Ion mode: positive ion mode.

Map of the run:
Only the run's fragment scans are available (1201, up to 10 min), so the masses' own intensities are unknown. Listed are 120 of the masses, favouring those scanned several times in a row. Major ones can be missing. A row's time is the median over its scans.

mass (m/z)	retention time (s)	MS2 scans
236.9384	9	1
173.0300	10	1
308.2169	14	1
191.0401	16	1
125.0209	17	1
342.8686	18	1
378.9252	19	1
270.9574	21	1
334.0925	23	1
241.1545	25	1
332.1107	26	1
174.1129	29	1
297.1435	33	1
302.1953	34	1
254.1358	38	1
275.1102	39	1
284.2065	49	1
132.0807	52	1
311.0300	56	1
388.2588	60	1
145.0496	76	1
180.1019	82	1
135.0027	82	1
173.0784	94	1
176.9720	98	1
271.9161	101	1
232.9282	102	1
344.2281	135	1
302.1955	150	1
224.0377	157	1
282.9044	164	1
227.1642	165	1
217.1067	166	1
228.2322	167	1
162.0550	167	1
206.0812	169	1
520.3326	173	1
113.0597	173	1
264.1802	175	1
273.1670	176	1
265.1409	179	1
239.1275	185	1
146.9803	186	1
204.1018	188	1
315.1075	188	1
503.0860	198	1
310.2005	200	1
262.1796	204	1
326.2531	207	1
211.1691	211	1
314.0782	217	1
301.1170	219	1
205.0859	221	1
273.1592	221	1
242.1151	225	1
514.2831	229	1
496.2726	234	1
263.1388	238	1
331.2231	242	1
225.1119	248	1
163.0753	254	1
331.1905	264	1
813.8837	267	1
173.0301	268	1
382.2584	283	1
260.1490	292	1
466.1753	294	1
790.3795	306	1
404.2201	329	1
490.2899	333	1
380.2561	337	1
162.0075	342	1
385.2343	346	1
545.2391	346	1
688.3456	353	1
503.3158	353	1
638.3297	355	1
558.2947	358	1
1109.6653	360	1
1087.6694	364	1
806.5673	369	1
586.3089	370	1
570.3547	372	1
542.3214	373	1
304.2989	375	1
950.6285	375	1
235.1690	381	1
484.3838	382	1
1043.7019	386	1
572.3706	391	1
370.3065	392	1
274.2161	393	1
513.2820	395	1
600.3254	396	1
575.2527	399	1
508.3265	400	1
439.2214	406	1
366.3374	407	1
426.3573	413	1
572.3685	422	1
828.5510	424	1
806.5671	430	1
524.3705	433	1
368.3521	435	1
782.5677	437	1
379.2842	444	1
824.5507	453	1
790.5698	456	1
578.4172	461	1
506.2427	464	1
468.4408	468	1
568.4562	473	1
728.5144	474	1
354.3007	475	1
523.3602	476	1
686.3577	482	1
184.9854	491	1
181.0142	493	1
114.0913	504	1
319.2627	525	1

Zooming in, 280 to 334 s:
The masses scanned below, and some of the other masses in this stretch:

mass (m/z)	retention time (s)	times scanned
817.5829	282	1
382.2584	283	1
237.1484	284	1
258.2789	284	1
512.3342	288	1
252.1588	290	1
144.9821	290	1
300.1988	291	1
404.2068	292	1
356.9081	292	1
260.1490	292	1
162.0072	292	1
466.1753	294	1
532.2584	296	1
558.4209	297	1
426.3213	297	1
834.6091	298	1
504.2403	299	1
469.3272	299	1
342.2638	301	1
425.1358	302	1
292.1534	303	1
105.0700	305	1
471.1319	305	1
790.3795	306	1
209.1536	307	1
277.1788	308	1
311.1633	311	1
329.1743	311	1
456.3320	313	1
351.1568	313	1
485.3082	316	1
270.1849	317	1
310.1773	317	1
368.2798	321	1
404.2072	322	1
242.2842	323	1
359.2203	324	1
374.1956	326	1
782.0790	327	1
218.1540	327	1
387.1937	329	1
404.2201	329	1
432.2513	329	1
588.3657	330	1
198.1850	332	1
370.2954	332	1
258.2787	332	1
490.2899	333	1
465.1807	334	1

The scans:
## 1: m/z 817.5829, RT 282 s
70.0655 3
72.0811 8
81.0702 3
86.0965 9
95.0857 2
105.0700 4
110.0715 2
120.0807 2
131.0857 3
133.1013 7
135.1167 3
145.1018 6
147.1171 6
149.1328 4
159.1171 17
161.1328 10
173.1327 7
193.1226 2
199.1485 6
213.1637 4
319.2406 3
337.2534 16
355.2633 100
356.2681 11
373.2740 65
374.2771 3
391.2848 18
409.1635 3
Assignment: The ion is C48H81O10+. Likely class: Steroids and steroid derivatives.
Peaks:
391.2848 = C24H39O4+
373.2740 = C24H37O3+
355.2633 = C24H35O2+
337.2534 = C24H33O+
199.1485 = C15H19+
173.1327 = C13H17+
161.1328 = C12H17+
159.1171 = C12H15+
147.1171 = C11H15+
145.1018 = C11H13+
133.1013 = C10H13+

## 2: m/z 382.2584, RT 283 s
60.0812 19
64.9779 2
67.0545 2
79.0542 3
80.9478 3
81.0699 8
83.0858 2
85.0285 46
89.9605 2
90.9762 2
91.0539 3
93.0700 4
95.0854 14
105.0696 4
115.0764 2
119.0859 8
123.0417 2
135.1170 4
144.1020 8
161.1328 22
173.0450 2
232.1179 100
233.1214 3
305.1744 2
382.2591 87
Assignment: CAR 14:3;O, C21H35NO5, [M+H]+; acylcarnitine by its class-specific fragments.
Peaks:
382.2591 = C21H36NO5+ (precursor)
232.1179 = C10H18NO5+
161.1328 = C12H17+
144.1020 = C7H14NO2+
135.1170 = C10H15+
119.0859 = C9H11+
105.0696 = C8H9+
95.0854 = C7H11+
85.0285 = C4H5O2+
81.0699 = C6H9+
60.0812 = C3H10N+

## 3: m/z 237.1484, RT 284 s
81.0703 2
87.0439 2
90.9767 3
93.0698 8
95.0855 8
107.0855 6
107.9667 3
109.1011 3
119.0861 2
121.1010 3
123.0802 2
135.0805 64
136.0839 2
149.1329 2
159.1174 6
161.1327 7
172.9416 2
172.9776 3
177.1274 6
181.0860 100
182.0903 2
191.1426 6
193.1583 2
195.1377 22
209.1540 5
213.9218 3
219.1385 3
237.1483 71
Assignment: The ion is C14H21O3+.
Peaks:
237.1483 = C14H21O3+ (precursor)
209.1540 = C13H21O2+
195.1377 = C12H19O2+
191.1426 = C13H19O+
181.0860 = C10H13O3+
177.1274 = C12H17O+
161.1327 = C12H17+
159.1174 = C12H15+
135.0805 = C9H11O+
107.0855 = C8H11+
95.0855 = C7H11+
93.0698 = C7H9+

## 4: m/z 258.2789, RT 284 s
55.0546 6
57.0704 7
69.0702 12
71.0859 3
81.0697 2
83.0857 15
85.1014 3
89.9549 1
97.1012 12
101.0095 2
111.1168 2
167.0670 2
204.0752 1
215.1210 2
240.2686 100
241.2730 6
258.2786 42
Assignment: C16H36NO+; most likely C16H35NO as [M+H]+. No structure assigned.
Chance of each structure for C16H35NO [M+H]+:
1-aminohexadecan-2-ol, CCCCCCCCCCCCCCC(O)CN: 22%
CCCCCCCCCCCCC(O)CCCN (in silico): 3%
not listed: 75%
Peaks:
258.2786 = C16H36NO+ (precursor)
240.2686 = C16H34N+
97.1012 = C7H13+
83.0857 = C6H11+
69.0702 = C5H9+
57.0704 = C4H9+
55.0546 = C4H7+

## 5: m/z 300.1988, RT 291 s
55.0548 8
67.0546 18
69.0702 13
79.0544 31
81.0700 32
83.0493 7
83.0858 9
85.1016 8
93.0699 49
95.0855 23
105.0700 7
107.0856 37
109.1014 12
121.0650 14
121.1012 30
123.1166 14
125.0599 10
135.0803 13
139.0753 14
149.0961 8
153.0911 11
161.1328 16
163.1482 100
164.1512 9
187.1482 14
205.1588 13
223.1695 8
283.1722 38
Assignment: The ion is C16H30NO2S+.
Peaks:
283.1722 = C16H27O2S+
223.1695 = C14H23O2+
205.1588 = C14H21O+
187.1482 = C14H19+
163.1482 = C12H19+
161.1328 = C12H17+
153.0911 = C9H13O2+
149.0961 = C10H13O+
139.0753 = C8H11O2+
135.0803 = C9H11O+
125.0599 = C7H9O2+
123.1166 = C9H15+
121.1012 = C9H13+
121.0650 = C8H9O+
109.1014 = C8H13+
107.0856 = C8H11+
105.0700 = C8H9+
95.0855 = C7H11+
93.0699 = C7H9+
85.1016 = C6H13+
83.0858 = C6H11+
83.0493 = C5H7O+
81.0700 = C6H9+
79.0544 = C6H7+
69.0702 = C5H9+
67.0546 = C5H7+
55.0548 = C4H7+

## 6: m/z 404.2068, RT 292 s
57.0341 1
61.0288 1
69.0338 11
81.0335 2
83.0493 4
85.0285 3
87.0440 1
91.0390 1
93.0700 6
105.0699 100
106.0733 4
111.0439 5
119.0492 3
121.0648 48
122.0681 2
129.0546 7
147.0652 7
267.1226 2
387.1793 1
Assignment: C22H30NO6+; most likely C22H26O6 as [M+NH4]+. No structure assigned.
Chance of each structure for C22H26O6 [M+NH4]+:
Cc1ccc(C2OC3COC(c4ccc(C)cc4)OC3C(C(O)CO)O2)cc1: 47%
Cc1ccc(C2OCC(C(O)C(O)C3COC(c4ccc(C)cc4)O3)O2)cc1: 9%
Cc1ccccc1C1OC2COC(c3ccccc3C)OC2C(C(O)CO)O1: 4%
Cc1ccc(C2OCC(C3OC(c4ccc(C)cc4)OC3C(O)CO)O2)cc1: 3%
not listed: 37%
Peaks:
147.0652 = C6H11O4+
129.0546 = C6H9O3+
121.0648 = C8H9O+
111.0439 = C6H7O2+
105.0699 = C8H9+
93.0700 = C7H9+
69.0338 = C4H5O+

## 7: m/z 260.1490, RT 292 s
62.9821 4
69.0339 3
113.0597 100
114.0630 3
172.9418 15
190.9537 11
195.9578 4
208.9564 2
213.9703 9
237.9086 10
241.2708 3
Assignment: The ion is C12H22NO5+.
Peaks:
113.0597 = C6H9O2+

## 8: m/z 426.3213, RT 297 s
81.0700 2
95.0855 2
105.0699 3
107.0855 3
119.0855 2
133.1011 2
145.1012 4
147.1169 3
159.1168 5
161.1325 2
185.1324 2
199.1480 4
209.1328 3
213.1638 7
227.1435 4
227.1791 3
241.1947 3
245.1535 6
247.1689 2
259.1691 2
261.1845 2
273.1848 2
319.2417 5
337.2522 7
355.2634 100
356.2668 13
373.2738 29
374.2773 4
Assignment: [M+NH4]+ of cholic acid (C24H40O5); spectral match. CC(CCC(=O)O)C1CCC2C3C(O)CC4CC(O)CCC4(C)C3CC(O)C12C. Class: Lipids and lipid-like molecules > Steroids and steroid derivatives.
Peaks:
373.2738 = C24H37O3+
355.2634 = C24H35O2+
337.2522 = C24H33O+
227.1791 = C17H23+
227.1435 = C16H19O+
213.1638 = C16H21+
209.1328 = C16H17+
199.1480 = C15H19+
185.1324 = C14H17+
161.1325 = C12H17+
159.1168 = C12H15+
147.1169 = C11H15+
145.1012 = C11H13+
133.1011 = C10H13+
119.0855 = C9H11+
107.0855 = C8H11+
105.0699 = C8H9+
95.0855 = C7H11+
81.0700 = C6H9+

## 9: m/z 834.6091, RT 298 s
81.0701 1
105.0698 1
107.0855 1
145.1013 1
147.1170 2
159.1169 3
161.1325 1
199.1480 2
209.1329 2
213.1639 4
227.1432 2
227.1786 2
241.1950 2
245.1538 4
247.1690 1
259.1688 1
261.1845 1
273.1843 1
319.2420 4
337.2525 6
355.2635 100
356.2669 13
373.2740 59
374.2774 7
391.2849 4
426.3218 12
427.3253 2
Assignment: Elutes with scan 8, and the two masses fit one molecule, C24H40O5, as [M+NH4]+ there and [2M+NH4]+ here. The ion is then C48H84NO10+.
Peaks:
426.3218 = C24H44NO5+
373.2740 = C24H37O3+
355.2635 = C24H35O2+
337.2525 = C24H33O+
245.1538 = C16H21O2+

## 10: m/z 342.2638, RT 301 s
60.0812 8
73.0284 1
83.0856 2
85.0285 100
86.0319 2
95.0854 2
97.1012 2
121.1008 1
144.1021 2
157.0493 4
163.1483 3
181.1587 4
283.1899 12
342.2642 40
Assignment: CAR 12:1, C19H35NO4, [M+H]+; acylcarnitine by its class-specific fragments.
Peaks:
342.2642 = C19H36NO4+ (precursor)
283.1899 = C16H27O4+
157.0493 = C7H9O4+
85.0285 = C4H5O2+
60.0812 = C3H10N+

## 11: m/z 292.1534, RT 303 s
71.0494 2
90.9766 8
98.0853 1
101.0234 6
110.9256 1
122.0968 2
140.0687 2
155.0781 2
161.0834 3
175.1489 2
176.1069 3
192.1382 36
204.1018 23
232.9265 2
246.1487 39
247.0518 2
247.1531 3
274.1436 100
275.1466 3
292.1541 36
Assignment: C16H22NO4+; most likely C16H21NO4 as [M+H]+. No structure assigned.
Peaks:
292.1541 = C16H22NO4+ (precursor)
274.1436 = C16H20NO3+
246.1487 = C15H20NO2+
204.1018 = C12H14NO2+
192.1382 = C12H18NO+
101.0234 = C4H5O3+

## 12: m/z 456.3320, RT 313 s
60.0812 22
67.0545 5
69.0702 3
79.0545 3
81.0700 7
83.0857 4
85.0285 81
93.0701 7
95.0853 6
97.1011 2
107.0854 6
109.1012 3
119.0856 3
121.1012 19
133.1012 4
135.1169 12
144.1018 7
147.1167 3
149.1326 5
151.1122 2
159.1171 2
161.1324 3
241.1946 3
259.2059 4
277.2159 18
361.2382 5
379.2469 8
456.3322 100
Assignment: acylcarnitine; CAR 18:2;O2; C25H45NO6; [M+H]+.
Peaks:
456.3322 = C25H46NO6+ (precursor)
379.2469 = C22H35O5+
361.2382 = C22H33O4+
277.2159 = C18H29O2+
149.1326 = C11H17+
147.1167 = C11H15+
144.1018 = C7H14NO2+
135.1169 = C10H15+
133.1012 = C10H13+
121.1012 = C9H13+
107.0854 = C8H11+
95.0853 = C7H11+
93.0701 = C7H9+
85.0285 = C4H5O2+
83.0857 = C6H11+
81.0700 = C6H9+
79.0545 = C6H7+
67.0545 = C5H7+
60.0812 = C3H10N+

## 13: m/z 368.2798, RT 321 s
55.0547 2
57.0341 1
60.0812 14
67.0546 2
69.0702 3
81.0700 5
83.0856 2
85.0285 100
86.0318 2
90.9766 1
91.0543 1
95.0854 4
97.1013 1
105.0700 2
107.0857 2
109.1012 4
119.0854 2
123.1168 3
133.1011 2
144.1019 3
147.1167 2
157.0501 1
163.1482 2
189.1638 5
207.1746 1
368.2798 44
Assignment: Lipid: CAR 14:2 (C21H37NO4, [M+H]+). Double-bond position and branching are not determined.
Peaks:
368.2798 = C21H38NO4+ (precursor)
189.1638 = C14H21+
95.0854 = C7H11+
85.0285 = C4H5O2+
81.0700 = C6H9+
60.0812 = C3H10N+

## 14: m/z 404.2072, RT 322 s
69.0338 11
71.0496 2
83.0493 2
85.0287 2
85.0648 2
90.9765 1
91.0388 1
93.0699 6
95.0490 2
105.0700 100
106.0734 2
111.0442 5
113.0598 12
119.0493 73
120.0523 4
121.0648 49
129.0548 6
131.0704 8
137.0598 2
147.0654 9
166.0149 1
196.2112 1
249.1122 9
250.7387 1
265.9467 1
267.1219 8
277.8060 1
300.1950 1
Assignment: C22H30NO6+; most likely C22H26O6 as [M+NH4]+. No structure assigned.
Chance of each structure for C22H26O6 [M+NH4]+:
Cc1ccc(C2OC3COC(c4ccc(C)cc4)OC3C(C(O)CO)O2)cc1: 38%
Cc1ccc(C2OCC(C(O)C(O)C3COC(c4ccc(C)cc4)O3)O2)cc1: 7%
Cc1ccccc1C1OC2COC(c3ccccc3C)OC2C(C(O)CO)O1: 4%
Cc1ccc(C2OCC(C3OC(c4ccc(C)cc4)OC3C(O)CO)O2)cc1: 4%
Cc1cccc(C2OC3COC(c4cccc(C)c4)OC3C(C(O)CO)O2)c1: 3%
not listed: 44%
Peaks:
267.1219 = C14H19O5+
249.1122 = C14H17O4+
147.0654 = C6H11O4+
131.0704 = C6H11O3+
129.0548 = C6H9O3+
121.0648 = C8H9O+
119.0493 = C8H7O+
113.0598 = C6H9O2+
111.0442 = C6H7O2+
105.0700 = C8H9+
93.0699 = C7H9+
69.0338 = C4H5O+

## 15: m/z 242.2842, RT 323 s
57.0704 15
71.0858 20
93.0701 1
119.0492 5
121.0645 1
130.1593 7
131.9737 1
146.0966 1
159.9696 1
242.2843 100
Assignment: The ion is C16H36N+. Likely class: Organonitrogen compounds.
Peaks:
242.2843 = C16H36N+ (precursor)
130.1593 = C8H20N+
71.0858 = C5H11+
57.0704 = C4H9+

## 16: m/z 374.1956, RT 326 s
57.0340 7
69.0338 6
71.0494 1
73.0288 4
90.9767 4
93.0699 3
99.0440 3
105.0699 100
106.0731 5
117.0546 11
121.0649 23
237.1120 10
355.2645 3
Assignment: Ion formula probably C21H28NO5+.
Peaks:
237.1120 = C13H17O4+
121.0649 = C8H9O+
117.0546 = C5H9O3+
105.0699 = C8H9+
69.0338 = C4H5O+
57.0340 = C3H5O+

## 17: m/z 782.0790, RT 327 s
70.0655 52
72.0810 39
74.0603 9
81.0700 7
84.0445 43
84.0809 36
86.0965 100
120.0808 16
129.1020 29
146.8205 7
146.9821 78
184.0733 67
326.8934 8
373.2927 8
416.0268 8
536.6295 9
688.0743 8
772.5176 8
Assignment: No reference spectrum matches. No confident formula. Fragments with one fitting formula: 129.1020 C6H13N2O+, 120.0808 C8H10N+, 86.0965 C5H12N+, 84.0809 C5H10N+, 84.0445 C4H6NO+, 81.0700 C6H9+, 74.0603 C3H8NO+, 72.0810 C4H10N+, 70.0655 C4H8N+. Possible markers: 120.0808 (phenylalanine immonium), 84.0809 (lysine or pipecolate immonium), 84.0445 (glutamate or glutamine fragment).

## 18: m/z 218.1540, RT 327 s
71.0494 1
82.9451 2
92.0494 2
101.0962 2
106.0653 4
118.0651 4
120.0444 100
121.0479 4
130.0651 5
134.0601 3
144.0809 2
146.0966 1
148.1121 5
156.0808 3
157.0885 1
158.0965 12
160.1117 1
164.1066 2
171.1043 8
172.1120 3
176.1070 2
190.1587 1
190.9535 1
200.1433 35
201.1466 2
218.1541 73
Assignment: The ion is C14H20NO+.
Peaks:
218.1541 = C14H20NO+ (precursor)
200.1433 = C14H18N+
158.0965 = C11H12N+
148.1121 = C10H14N+
130.0651 = C9H8N+
120.0444 = C7H6NO+

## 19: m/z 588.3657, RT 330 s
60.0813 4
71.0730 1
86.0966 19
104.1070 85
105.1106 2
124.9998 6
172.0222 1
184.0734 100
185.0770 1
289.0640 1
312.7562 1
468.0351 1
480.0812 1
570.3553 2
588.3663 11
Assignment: [M+H]+ of PC 22:3, C30H54NO8P.
Peaks:
588.3663 = C30H55NO8P+ (precursor)
184.0734 = C5H15NO4P+
124.9998 = C2H6O4P+
104.1070 = C5H14NO+
86.0966 = C5H12N+
60.0813 = C3H10N+

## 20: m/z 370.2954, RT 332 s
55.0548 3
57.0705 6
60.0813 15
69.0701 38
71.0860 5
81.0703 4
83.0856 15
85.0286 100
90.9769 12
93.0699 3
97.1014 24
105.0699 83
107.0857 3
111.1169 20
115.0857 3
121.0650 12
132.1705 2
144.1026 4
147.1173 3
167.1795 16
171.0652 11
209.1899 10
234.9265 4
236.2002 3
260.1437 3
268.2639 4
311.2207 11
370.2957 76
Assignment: acylcarnitine; CAR 14:1; C21H39NO4; [M+H]+.
Peaks:
370.2957 = C21H40NO4+ (precursor)
311.2207 = C18H31O4+
268.2639 = C17H34NO+
209.1899 = C14H25O+
171.0652 = C8H11O4+
167.1795 = C12H23+
121.0650 = C8H9O+
111.1169 = C8H15+
105.0699 = C8H9+
97.1014 = C7H13+
85.0286 = C4H5O2+
83.0856 = C6H11+
81.0703 = C6H9+
71.0860 = C5H11+
69.0701 = C5H9+
60.0813 = C3H10N+
57.0705 = C4H9+

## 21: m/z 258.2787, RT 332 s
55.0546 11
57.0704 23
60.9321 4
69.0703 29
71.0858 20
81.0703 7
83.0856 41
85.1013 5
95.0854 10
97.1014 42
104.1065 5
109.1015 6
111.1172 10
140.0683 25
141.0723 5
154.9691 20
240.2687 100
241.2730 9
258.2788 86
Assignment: C16H36NO+; most likely C16H35NO as [M+H]+. No structure assigned.
Chance of each structure for C16H35NO [M+H]+:
1-aminohexadecan-2-ol, CCCCCCCCCCCCCCC(O)CN: 22%
CCCCCCCCCCCCC(O)CCCN (in silico): 3%
not listed: 75%
Peaks:
258.2788 = C16H36NO+ (precursor)
240.2687 = C16H34N+
111.1172 = C8H15+
109.1015 = C8H13+
104.1065 = C5H14NO+
97.1014 = C7H13+
95.0854 = C7H11+
85.1013 = C6H13+
83.0856 = C6H11+
81.0703 = C6H9+
71.0858 = C5H11+
69.0703 = C5H9+
57.0704 = C4H9+
55.0546 = C4H7+

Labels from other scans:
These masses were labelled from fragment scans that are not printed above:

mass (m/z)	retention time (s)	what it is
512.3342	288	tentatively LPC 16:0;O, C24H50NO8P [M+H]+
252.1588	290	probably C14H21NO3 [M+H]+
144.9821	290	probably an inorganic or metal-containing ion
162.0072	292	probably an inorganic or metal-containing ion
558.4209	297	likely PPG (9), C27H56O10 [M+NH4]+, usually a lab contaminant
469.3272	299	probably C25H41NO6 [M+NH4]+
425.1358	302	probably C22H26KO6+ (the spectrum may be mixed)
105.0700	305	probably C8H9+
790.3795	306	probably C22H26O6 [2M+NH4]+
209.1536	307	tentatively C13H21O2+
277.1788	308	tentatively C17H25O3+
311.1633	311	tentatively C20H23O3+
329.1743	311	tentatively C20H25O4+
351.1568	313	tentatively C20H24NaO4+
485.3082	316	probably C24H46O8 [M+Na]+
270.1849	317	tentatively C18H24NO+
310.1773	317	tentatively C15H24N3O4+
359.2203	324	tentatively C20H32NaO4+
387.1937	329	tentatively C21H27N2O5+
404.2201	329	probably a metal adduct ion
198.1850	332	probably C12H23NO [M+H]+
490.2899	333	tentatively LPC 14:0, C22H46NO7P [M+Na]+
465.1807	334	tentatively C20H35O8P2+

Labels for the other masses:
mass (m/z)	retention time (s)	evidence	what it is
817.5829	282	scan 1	C48H81O10+
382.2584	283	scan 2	CAR 14:3;O, C21H35NO5 [M+H]+
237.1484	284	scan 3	C14H21O3+
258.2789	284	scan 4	probably C16H35NO [M+H]+
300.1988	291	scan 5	C16H30NO2S+
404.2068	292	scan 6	probably C22H26O6 [M+NH4]+
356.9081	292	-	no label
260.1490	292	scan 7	C12H22NO5+
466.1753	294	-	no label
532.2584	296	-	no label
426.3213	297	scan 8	putatively cholic acid, C24H40O5 [M+NH4]+
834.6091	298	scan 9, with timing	probably [2M+NH4]+ of the molecule that gives 426.3213 (putatively cholic acid)
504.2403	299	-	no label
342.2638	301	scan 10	CAR 12:1, C19H35NO4 [M+H]+
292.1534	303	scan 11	probably C16H21NO4 [M+H]+
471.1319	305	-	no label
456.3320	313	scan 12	CAR 18:2;O2, C25H45NO6 [M+H]+
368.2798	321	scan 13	CAR 14:2, C21H37NO4 [M+H]+
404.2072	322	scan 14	probably C22H26O6 [M+NH4]+
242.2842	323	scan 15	C16H36N+
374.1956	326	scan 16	tentatively C21H28NO5+
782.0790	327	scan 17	no label
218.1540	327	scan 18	C14H20NO+
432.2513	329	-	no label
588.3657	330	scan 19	PC 22:3, C30H54NO8P [M+H]+
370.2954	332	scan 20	CAR 14:1, C21H39NO4 [M+H]+
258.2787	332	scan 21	probably C16H35NO [M+H]+

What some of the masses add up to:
- At 297 s, 2 masses probably come from one molecule, putatively cholic acid (C24H40O5): 426.3213 [M+NH4]+ and 834.6091 [2M+NH4]+.